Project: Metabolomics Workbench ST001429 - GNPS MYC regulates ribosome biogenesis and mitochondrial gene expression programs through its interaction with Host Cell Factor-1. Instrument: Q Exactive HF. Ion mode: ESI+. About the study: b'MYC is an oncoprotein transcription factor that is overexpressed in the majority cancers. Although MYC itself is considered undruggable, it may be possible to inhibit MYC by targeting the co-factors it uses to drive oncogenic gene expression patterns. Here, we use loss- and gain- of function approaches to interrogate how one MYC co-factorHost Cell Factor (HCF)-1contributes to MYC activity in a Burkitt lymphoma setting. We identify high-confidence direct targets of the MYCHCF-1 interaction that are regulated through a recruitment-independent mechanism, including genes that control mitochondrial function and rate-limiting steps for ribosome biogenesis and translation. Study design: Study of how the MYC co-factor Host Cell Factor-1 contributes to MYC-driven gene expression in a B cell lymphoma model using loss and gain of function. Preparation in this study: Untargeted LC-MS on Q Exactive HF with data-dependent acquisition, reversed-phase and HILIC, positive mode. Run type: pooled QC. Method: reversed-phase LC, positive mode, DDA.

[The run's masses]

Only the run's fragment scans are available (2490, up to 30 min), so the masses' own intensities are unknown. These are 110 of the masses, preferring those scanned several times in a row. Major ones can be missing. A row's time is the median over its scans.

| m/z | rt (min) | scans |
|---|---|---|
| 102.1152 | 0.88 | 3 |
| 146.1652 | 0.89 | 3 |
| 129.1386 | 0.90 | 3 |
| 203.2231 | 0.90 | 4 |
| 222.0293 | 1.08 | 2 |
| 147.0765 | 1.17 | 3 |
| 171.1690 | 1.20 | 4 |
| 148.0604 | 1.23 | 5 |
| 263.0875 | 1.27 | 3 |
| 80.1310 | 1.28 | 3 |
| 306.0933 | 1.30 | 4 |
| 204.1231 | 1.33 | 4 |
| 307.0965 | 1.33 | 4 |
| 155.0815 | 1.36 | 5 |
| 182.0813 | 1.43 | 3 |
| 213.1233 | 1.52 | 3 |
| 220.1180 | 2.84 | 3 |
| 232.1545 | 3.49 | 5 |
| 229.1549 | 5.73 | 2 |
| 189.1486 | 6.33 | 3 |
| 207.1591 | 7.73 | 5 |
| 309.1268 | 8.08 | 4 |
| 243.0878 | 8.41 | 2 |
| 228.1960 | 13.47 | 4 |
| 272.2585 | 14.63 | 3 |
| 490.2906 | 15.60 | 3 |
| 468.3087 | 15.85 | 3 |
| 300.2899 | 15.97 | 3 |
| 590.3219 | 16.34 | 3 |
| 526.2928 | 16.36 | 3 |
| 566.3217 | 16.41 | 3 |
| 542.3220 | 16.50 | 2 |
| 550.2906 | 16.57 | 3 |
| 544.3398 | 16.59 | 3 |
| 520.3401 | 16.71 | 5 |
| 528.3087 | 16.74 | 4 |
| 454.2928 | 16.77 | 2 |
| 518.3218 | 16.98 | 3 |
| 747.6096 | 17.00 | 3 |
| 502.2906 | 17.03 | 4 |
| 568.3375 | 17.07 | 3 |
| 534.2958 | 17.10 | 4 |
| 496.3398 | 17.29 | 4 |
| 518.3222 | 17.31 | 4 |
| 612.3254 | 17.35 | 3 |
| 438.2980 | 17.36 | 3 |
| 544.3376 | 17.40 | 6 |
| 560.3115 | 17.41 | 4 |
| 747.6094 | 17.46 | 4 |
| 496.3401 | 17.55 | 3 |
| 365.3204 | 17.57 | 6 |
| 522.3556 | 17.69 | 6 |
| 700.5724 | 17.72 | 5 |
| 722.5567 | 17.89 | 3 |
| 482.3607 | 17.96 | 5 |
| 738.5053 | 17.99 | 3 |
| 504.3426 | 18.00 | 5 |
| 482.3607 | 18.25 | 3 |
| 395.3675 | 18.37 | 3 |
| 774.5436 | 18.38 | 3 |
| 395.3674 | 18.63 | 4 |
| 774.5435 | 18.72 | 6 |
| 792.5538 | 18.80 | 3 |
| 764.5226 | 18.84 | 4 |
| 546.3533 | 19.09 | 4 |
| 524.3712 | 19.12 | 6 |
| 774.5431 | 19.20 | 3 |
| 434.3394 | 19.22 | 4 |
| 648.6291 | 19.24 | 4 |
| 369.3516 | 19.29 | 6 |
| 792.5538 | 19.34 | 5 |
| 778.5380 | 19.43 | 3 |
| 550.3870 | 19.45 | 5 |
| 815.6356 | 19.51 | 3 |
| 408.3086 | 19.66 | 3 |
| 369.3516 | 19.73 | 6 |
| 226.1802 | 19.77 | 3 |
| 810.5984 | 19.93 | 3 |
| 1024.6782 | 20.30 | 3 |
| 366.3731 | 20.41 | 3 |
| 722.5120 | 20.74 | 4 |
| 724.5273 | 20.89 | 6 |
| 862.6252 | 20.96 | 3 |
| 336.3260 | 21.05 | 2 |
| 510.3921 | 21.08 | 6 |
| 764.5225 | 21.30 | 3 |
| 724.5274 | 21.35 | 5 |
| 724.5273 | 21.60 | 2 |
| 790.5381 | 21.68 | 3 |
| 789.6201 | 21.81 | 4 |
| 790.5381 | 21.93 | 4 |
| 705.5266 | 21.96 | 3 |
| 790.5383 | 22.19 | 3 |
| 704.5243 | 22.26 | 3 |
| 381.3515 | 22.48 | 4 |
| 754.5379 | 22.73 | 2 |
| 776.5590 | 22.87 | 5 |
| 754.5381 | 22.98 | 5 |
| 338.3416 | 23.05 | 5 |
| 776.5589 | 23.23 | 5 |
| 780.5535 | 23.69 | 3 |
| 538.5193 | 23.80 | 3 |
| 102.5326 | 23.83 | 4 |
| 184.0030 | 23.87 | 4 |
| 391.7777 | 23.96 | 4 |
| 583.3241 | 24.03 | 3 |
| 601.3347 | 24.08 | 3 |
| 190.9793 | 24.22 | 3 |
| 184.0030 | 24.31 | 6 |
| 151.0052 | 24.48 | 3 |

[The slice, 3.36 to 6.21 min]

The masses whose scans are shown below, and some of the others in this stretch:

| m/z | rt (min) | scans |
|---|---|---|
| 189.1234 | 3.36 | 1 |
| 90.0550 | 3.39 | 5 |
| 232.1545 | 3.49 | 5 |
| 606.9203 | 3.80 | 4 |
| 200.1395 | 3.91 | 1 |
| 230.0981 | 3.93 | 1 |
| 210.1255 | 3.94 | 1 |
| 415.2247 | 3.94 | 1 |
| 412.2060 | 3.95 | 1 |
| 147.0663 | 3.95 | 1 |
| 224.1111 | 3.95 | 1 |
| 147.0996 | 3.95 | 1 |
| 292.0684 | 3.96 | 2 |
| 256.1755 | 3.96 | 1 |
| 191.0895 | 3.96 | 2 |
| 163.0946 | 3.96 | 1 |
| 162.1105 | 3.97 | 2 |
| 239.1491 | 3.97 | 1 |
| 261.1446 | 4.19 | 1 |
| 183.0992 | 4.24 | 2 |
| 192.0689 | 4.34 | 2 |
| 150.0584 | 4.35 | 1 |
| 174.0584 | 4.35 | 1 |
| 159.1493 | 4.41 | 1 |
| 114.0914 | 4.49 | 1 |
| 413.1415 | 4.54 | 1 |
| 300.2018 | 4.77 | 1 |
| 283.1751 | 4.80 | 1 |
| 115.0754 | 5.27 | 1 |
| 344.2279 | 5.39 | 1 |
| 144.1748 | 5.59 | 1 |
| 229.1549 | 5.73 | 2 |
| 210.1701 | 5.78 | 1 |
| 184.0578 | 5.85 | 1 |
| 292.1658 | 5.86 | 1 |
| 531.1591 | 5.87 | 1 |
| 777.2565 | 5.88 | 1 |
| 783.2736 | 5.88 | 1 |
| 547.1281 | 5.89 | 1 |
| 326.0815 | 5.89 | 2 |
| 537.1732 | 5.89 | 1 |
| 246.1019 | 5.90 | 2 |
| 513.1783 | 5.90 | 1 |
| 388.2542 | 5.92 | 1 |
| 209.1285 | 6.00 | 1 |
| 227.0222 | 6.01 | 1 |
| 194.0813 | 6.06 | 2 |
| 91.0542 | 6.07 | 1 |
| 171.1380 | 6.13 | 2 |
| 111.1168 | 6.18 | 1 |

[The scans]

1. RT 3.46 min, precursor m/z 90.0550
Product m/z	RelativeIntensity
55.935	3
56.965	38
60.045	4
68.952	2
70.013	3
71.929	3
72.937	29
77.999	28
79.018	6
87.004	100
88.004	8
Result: Composition C3H8NO2+; not identified further. Much of the strong signal is not assigned to this ion.

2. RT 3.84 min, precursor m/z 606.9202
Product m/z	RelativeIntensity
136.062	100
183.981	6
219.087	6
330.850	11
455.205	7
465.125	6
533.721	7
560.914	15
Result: Mass differences fit CH2O2 to 560.914. Fragments with one fitting formula: 136.062 C5H6N5+. Possible markers: 136.062 (protonated adenine).

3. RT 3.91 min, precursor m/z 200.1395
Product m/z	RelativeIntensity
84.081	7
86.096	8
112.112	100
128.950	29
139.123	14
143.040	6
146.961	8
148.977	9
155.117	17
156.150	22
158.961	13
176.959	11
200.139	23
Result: Best ion formula, uncertain: C9H18N3O2+. Confidence 0.67.
Fragment ions: 200.139: C9H18N3O2+ (precursor) | 156.150: C8H18N3+ (loss of CO2) | 155.117: C8H15N2O+ (loss of CH3NO) | 139.123: C8H15N2+ (loss of CH3NO2) | 112.112: C7H14N+ (loss of C2H4N2O2) | 86.096: C5H12N+ | 84.081: C5H10N+

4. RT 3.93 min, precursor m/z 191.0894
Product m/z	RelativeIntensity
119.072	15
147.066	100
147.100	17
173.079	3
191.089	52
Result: Likely siloxane background ion. Confidence 0.95.

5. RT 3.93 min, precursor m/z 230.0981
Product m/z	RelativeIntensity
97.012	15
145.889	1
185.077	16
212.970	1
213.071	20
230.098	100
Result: Mass differences fit NH3 to 213.071, CH3NO to 185.077.

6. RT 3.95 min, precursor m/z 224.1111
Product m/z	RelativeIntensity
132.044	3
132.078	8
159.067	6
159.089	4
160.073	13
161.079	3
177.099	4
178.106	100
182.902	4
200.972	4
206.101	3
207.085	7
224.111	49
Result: Mass differences fit CH2O2 to 178.106.

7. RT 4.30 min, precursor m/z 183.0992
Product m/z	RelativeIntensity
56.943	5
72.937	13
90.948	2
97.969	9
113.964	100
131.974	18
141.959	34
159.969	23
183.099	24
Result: Likely inorganic or metal-containing ion. Confidence 0.80.

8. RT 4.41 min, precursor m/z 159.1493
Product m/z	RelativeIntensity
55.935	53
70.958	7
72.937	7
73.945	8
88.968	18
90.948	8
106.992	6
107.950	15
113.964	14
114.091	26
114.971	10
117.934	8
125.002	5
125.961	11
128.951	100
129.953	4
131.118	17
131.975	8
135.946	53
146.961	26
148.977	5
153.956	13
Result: Likely inorganic or metal-containing ion. Confidence 0.80.

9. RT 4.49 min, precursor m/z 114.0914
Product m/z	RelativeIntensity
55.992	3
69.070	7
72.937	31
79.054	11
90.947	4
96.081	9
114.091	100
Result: Likely formula C6H11NO ([M+H]+, ion C6H12NO+).

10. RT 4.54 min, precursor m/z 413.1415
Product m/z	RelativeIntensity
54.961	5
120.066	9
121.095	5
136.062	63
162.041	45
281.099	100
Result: [M+H]+ of C15H20N6O8, probably N6-Threonylcarbamoyladenosine, CC(O)C(NC(=O)Nc1ncnc2c1ncn2C1OC(CO)C(O)C1O)C(=O)O. Confidence 0.76. Class: Purine nucleosides.
Fragment ions: 281.099: C10H13N6O4+ | 162.041: C6H4N5O+ | 136.062: C5H6N5+ protonated adenine | 120.066: C4H10NO3+
Chance of each structure for C15H20N6O8 [M+H]+: N6-Threonylcarbamoyladenosine, CC(O)C(NC(=O)Nc1ncnc2c1ncn2C1OC(CO)C(O)C1O)C(=O)O (0.76) | something else (0.24)

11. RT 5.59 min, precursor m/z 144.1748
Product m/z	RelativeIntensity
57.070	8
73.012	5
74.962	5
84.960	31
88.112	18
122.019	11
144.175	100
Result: Best ion formula, uncertain: C9H22N+.

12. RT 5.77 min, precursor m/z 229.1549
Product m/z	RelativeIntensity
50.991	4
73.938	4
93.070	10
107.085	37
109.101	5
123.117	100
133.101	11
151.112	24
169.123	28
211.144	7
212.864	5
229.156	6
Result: Likely formula C11H20N2O3 ([M+H]+, ion C11H21N2O3+). Confidence 0.97.
Fragment ions: 229.156: C11H21N2O3+ (precursor) | 211.144: C11H19N2O2+ (loss of H2O) | 169.123: C10H17O2+ (loss of CH4N2O) | 151.112: C10H15O+ (loss of CH6N2O2) | 133.101: C10H13+ | 123.117: C9H15+ | 109.101: C8H13+ | 107.085: C8H11+ | 93.070: C7H9+

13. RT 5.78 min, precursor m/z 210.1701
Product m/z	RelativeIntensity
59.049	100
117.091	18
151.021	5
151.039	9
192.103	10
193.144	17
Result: Likely formula C9H20O4 ([M+NH4]+, ion C9H24NO4+). Confidence 0.96. Class: Organooxygen compounds.
Fragment ions: 193.144: C9H21O4+ (loss of NH3) | 117.091: C6H13O2+ | 59.049: C3H7O+
Chance of each structure for C9H20O4 [M+NH4]+: 1-[2-(2-hydroxypropoxy)propoxy]propan-2-ol, CC(O)COCC(C)OCC(C)O (0.14) | 3-[3-(3-hydroxypropoxy)propoxy]propan-1-ol, OCCCOCCCOCCCO (0.12) | 2-[2-(2-hydroxypropoxy)propoxy]propan-1-ol, CC(O)COC(C)COC(C)CO (0.07) | something else (0.67)

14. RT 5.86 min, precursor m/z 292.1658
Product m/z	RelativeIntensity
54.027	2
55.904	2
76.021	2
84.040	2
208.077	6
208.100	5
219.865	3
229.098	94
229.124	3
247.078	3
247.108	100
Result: Best ion formula, uncertain: C15H22N3O3+. Confidence 0.50.
Fragment ions: 247.108: C13H15N2O3+ (loss of C2H7N) | 229.098: C13H13N2O2+

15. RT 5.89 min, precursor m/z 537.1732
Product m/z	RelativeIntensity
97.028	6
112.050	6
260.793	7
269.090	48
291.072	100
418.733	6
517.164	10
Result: Fragments with one fitting formula: 112.050 C4H6N3O+, 97.028 C5H5O2+. Tentative formulas, best first: C25H25N6O8+, score 0.09.

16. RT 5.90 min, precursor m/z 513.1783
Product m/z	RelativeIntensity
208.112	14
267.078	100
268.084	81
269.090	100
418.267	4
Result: Tentative formulas, best first: C31H26N2NaO4+, score 0.09.

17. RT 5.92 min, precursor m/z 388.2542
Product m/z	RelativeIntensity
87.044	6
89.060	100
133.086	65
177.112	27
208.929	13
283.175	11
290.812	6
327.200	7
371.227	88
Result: [M+NH4]+ of C16H34O9: Octaethylene glycol, OCCOCCOCCOCCOCCOCCOCCOCCO. Confidence 0.92. Class: Organooxygen compounds.
Fragment ions: 371.227: C16H35O9+ (loss of NH3) | 283.175: C12H27O7+ | 177.112: C8H17O4+ | 133.086: C6H13O3+ | 89.060: C4H9O2+ | 87.044: C4H7O2+
Chance of each structure for C16H34O9 [M+NH4]+: Octaethylene glycol, OCCOCCOCCOCCOCCOCCOCCOCCO (0.92) | something else (0.08)

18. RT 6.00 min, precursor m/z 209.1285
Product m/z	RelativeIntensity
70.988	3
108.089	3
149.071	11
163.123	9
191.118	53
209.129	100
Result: Composition C11H17N2O2+; not identified further. Confidence 0.99.
Fragment ions: 209.129: C11H17N2O2+ (precursor) | 191.118: C11H15N2O+ (loss of H2O) | 163.123: C10H15N2+ (loss of CH2O2) | 149.071: C8H9N2O+ (loss of C3H8O)

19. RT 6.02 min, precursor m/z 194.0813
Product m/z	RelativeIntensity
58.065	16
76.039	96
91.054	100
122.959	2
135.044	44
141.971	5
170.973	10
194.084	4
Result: [M+H]+ of C10H11NO3: Phenylacetylglycine, O=C(O)CNC(=O)Cc1ccccc1. Confidence 0.93. Class: Carboxylic acids and derivatives.
Fragment ions: 135.044: C8H7O2+ (loss of C2H5NO) | 91.054: C7H7+ benzyl/tropylium | 76.039: C2H6NO2+ | 58.065: C3H8N+
Chance of each structure for C10H11NO3 [M+H]+: Phenylacetylglycine, O=C(O)CNC(=O)Cc1ccccc1 (0.93) | something else (0.07)

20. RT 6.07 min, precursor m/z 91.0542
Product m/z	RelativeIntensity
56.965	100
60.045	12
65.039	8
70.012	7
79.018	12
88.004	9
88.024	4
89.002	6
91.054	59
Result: Composition C7H7+; not identified further. Possibly formed in the source. Much of the strong signal is not assigned to this ion.

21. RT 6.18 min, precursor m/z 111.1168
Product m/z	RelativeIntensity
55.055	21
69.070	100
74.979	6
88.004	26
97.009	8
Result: Composition C8H15+; not identified further. Confidence 1.00.
Fragment ions: 69.070: C5H9+ (loss of C3H6) | 55.055: C4H7+ (loss of C4H8)

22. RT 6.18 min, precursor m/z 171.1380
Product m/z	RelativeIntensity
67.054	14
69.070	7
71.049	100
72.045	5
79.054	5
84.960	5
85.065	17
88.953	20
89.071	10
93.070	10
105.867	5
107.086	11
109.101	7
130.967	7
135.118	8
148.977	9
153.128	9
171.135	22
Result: Likely the lipid FA 10:1 (C10H18O2, [M+H]+). Confidence 0.78.
Fragment ions: 153.128: C10H17O+ (loss of H2O) | 135.118: C10H15+ (loss of 2 H2O) | 109.101: C8H13+ (loss of C2H6O2) | 107.086: C8H11+ | 93.070: C7H9+ | 85.065: C5H9O+ (loss of C5H10O) | 79.054: C6H7+ | 71.049: C4H7O+ | 69.070: C5H9+ | 67.054: C5H7+

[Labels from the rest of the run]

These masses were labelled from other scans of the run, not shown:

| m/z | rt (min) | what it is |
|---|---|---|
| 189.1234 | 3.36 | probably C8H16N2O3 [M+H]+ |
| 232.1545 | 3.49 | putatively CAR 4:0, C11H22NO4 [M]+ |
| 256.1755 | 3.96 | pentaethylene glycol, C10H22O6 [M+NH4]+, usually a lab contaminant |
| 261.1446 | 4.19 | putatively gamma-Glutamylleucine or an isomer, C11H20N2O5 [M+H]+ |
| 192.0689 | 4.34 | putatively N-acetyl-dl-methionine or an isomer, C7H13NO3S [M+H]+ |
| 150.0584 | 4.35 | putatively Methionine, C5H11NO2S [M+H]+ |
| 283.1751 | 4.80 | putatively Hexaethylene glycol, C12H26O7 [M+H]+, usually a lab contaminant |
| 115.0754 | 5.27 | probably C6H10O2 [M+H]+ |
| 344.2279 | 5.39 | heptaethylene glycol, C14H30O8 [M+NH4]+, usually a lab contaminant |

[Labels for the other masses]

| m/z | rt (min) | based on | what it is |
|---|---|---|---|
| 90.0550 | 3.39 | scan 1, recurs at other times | probably C3H8NO2+ (the spectrum may be mixed) (perhaps background, or a peak's tail) |
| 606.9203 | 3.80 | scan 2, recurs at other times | no label (perhaps background, or a peak's tail) |
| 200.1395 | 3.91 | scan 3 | tentatively C9H18N3O2+ |
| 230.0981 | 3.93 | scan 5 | no label |
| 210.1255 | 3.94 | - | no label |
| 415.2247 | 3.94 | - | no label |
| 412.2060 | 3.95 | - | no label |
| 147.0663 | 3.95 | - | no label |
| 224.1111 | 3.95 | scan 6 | no label |
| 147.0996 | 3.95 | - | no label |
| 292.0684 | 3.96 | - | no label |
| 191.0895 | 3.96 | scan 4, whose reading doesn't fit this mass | no label |
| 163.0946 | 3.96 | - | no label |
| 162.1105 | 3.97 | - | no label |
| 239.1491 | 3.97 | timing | probably [M+H]+ of the molecule that gives 256.1755 (pentaethylene glycol), usually a lab contaminant |
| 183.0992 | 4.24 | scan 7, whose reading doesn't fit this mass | no label |
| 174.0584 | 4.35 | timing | probably [M+H-H2O]+ of the molecule that gives 192.0689 (putatively N-acetyl-dl-methionine or an isomer) |
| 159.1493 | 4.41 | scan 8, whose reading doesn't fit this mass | no label |
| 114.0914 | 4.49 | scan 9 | probably C6H11NO [M+H]+ |
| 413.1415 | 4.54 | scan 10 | likely N6-Threonylcarbamoyladenosine, C15H20N6O8 [M+H]+ |
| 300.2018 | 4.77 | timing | probably [M+NH4]+ of the molecule that gives 283.1751 (putatively Hexaethylene glycol), usually a lab contaminant |
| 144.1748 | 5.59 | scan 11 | tentatively C9H22N+ |
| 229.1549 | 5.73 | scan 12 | probably C11H20N2O3 [M+H]+ |
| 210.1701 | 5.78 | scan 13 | probably C9H20O4 [M+NH4]+ |
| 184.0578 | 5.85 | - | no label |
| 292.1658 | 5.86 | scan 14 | tentatively C15H22N3O3+ |
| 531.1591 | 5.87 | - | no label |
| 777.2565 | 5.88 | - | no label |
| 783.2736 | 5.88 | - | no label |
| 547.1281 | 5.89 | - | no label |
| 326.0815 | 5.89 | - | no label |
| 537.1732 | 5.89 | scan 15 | no label |
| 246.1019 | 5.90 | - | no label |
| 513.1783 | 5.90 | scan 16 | no label |
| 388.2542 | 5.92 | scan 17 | Octaethylene glycol, C16H34O9 [M+NH4]+, usually a lab contaminant |
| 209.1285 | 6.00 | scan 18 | C11H17N2O2+ |
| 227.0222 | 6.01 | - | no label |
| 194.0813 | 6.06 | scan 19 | Phenylacetylglycine, C10H11NO3 [M+H]+ |
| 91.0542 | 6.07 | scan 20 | probably C7H7+ (the spectrum may be mixed) |
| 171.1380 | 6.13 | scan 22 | likely FA 10:1, C10H18O2 [M+H]+ |
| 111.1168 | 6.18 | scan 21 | C8H15+ |

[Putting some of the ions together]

- At 3.96 min, 2 masses probably come from one molecule, pentaethylene glycol (C10H22O6), usually a lab contaminant: 256.1755 [M+NH4]+ and 239.1491 [M+H]+.
- At 4.34 min, 2 masses probably come from one molecule, putatively N-acetyl-dl-methionine or an isomer (C7H13NO3S): 192.0689 [M+H]+ and 174.0584 [M+H-H2O]+.
- At 4.80 min, 2 masses probably come from one molecule, putatively Hexaethylene glycol (C12H26O7), usually a lab contaminant: 283.1751 [M+H]+ and 300.2018 [M+NH4]+.